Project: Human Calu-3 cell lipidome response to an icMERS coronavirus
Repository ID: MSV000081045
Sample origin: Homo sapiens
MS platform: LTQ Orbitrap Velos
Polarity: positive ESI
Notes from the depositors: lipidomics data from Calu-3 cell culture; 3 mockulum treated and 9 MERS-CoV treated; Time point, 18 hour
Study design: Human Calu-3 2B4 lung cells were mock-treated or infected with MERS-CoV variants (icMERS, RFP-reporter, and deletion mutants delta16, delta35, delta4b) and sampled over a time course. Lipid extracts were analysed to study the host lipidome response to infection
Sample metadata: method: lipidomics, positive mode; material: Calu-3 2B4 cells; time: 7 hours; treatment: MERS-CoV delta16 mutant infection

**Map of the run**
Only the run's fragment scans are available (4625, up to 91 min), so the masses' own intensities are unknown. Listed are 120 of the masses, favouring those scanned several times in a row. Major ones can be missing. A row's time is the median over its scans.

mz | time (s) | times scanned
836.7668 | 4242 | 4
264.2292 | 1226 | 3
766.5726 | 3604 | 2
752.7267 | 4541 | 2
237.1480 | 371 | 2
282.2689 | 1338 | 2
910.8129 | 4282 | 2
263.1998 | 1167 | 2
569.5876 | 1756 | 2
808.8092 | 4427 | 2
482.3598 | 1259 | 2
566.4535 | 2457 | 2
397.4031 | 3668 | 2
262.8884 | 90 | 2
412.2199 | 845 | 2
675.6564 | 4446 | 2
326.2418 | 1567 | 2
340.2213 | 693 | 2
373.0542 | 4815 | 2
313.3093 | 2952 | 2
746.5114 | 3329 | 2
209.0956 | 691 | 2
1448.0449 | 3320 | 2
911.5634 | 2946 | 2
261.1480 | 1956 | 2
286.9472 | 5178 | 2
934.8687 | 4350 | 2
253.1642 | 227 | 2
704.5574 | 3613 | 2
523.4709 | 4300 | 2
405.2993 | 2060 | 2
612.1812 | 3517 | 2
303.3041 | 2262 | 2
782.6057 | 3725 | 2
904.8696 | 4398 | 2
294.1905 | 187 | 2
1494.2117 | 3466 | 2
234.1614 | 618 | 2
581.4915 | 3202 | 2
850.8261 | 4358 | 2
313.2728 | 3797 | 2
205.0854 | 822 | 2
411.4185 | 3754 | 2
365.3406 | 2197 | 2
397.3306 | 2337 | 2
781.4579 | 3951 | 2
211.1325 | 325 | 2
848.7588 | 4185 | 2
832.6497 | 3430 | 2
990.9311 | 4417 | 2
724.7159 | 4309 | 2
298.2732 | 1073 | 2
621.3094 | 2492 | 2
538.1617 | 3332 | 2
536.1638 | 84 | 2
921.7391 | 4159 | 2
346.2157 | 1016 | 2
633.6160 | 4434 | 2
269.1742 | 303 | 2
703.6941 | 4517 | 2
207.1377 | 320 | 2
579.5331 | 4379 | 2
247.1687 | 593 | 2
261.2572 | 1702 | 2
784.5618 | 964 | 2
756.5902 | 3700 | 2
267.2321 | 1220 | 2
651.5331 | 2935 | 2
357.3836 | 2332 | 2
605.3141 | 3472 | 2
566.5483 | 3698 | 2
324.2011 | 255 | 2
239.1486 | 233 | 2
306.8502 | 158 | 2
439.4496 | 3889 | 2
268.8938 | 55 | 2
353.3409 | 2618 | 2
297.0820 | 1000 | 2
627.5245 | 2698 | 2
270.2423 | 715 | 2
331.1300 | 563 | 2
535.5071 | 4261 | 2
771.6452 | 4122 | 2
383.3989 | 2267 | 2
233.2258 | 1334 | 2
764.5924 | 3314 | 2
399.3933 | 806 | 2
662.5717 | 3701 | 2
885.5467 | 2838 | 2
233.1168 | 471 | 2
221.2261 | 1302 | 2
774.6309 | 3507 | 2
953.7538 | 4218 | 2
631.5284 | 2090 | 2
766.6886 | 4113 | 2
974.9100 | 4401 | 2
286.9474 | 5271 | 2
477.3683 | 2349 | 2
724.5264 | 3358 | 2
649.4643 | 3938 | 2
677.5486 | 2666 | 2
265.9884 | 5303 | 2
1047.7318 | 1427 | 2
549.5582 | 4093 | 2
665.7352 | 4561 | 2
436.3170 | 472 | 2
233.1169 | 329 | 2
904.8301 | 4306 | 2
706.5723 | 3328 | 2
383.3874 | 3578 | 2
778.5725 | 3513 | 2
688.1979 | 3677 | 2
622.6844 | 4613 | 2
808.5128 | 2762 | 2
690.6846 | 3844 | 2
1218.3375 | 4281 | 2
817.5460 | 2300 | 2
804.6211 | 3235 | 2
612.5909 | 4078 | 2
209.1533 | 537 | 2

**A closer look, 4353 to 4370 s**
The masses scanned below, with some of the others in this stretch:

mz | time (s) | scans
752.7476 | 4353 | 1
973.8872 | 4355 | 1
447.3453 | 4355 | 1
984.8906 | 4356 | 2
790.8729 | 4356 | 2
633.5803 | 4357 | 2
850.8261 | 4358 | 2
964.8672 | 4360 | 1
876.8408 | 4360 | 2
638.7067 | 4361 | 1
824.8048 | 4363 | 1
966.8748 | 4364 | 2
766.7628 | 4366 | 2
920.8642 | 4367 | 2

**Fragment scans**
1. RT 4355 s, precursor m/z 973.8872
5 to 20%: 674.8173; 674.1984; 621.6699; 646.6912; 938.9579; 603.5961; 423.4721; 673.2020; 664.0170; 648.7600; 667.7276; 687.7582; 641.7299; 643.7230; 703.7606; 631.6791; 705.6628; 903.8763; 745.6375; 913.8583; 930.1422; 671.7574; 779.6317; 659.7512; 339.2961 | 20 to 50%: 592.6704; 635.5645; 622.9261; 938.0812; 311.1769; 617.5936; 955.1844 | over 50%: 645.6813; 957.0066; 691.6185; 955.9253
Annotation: Ion formula probably C61H117N2O6+. Another ion of the same compound would help confirm this.

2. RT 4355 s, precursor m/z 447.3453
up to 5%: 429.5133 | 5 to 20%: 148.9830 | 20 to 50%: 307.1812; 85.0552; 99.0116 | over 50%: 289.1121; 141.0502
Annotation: Ion formula probably C28H47O4+. A better scan would help confirm this. Much of the strong signal is not assigned to this ion.

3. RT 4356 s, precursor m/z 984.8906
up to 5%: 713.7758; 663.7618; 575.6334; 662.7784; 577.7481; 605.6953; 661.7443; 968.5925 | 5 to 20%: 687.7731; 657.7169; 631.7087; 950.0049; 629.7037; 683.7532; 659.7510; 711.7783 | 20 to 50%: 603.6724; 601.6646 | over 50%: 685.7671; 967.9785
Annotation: Ion formula C63H118NO6+; adduct and structure open. A better scan would help confirm this.

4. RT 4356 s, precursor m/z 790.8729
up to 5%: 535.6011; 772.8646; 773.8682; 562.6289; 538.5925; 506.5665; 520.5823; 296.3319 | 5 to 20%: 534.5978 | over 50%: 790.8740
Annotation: [M+H]+ of C54H111NO; a weak lead is N,N-dioctadecyloctadecan-1-amine oxide, CCCCCCCCCCCCCCCCCC[N+]([O-])(CCCCCCCCCCCCCCCCCC)CCCCCCCCCCCCCCCCCC or something close to it.
Assigned peaks:
- 790.8740 C54H112NO+ (precursor)
- 772.8646 C54H110N+
- 562.6289 C39H80N+
- 538.5925 C36H76NO+
- 534.5978 C37H76N+
- 520.5823 C36H74N+
- 506.5665 C35H72N+
- 296.3319 C20H42N+

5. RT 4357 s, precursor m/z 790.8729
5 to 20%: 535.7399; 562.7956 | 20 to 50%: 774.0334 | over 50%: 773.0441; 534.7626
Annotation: Ion formula probably C54H112NO+. A better scan would help confirm this.

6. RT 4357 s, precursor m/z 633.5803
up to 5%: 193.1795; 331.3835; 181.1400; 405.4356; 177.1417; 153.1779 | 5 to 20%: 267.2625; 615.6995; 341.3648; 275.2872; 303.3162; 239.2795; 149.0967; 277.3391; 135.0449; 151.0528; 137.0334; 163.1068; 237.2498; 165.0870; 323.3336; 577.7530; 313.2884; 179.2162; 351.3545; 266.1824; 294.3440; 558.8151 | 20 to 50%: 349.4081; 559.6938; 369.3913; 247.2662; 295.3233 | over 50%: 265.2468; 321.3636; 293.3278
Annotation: Ion formula probably C41H77O4+. A better scan would help confirm this. Much of the strong signal is not assigned to this ion.

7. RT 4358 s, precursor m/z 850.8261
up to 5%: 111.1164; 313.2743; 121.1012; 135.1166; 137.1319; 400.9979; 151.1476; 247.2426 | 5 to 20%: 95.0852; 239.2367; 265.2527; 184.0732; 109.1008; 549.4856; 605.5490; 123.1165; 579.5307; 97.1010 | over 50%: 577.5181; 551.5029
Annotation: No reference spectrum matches. No formula scored well. By mass alone: 123.1165 C9H15+, 109.1008 C8H13+, 97.1010 C7H13+, 95.0852 C7H11+.

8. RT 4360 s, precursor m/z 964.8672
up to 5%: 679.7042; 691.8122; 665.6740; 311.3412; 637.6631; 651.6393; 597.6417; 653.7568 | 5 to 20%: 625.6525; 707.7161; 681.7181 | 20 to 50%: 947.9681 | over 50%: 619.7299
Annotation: Ion formula probably C63H114NO5+. A better scan would help confirm this.

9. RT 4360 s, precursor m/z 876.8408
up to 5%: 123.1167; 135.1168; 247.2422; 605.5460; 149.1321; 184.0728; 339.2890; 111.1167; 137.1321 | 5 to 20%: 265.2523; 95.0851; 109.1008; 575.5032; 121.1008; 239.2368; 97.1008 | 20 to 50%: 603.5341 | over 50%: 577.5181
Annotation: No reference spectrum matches. No formula scored well. By mass alone: 121.1008 C9H13+, 109.1008 C8H13+, 97.1008 C7H13+, 95.0851 C7H11+.

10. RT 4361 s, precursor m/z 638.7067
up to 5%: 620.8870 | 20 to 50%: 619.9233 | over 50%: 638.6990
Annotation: Likely inorganic or metal-containing ion.

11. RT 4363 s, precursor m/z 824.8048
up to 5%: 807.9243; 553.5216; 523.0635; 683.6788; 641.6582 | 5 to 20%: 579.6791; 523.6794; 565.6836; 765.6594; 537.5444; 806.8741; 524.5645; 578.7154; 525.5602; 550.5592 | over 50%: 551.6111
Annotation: Ion formula probably C52H106NO5+.
Assigned peaks:
- 551.6111 C38H79O+
- 525.5602 C35H73O2+

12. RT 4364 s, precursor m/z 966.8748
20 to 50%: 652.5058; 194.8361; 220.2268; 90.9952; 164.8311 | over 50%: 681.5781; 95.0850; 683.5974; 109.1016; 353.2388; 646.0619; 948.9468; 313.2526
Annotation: Ion formula probably C63H114NO5+. What was isolated is the M+2 isotope of that ion.

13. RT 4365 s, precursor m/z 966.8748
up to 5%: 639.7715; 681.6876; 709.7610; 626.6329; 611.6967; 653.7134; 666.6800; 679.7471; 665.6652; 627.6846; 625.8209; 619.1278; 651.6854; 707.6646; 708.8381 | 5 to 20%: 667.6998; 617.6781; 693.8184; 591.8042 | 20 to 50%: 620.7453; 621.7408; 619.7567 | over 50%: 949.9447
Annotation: Ion formula probably C63H114NO5+. What was isolated is the M+2 isotope of that ion.

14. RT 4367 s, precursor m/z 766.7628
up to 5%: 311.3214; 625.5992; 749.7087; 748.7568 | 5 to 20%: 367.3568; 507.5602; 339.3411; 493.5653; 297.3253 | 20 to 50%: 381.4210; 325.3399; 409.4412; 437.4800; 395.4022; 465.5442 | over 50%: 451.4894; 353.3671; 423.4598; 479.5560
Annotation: Ion formula probably C49H100NO4+.

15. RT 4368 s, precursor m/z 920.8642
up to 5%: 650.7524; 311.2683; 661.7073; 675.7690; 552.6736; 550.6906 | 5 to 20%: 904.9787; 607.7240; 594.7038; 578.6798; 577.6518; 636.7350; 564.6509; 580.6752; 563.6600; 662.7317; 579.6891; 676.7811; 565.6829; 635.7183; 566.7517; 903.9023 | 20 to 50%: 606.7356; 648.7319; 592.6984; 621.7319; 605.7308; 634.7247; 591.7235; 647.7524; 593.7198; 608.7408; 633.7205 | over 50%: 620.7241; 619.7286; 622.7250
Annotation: Ion formula probably C58H114NO6+. A better scan would help confirm this.

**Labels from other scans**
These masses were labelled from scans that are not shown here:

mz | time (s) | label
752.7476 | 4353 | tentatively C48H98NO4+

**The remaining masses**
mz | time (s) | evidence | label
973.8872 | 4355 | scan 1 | tentatively C61H117N2O6+
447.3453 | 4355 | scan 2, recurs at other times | tentatively C28H47O4+ (the spectrum may be mixed) (perhaps background, or a peak's tail)
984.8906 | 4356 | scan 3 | probably C63H118NO6+
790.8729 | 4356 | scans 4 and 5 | tentatively N,N-dioctadecyloctadecan-1-amine oxide or an isomer, C54H111NO [M+H]+, usually a lab contaminant
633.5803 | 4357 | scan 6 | tentatively C41H77O4+ (the spectrum may be mixed)
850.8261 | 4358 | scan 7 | unknown
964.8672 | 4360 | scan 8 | tentatively C63H114NO5+
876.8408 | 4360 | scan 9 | unknown
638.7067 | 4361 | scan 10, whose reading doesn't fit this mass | unknown
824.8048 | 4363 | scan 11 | tentatively C52H106NO5+
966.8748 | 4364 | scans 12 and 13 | perhaps an isotope peak of C63H114NO5+
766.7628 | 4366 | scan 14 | tentatively C49H100NO4+
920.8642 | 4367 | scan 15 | tentatively C58H114NO6+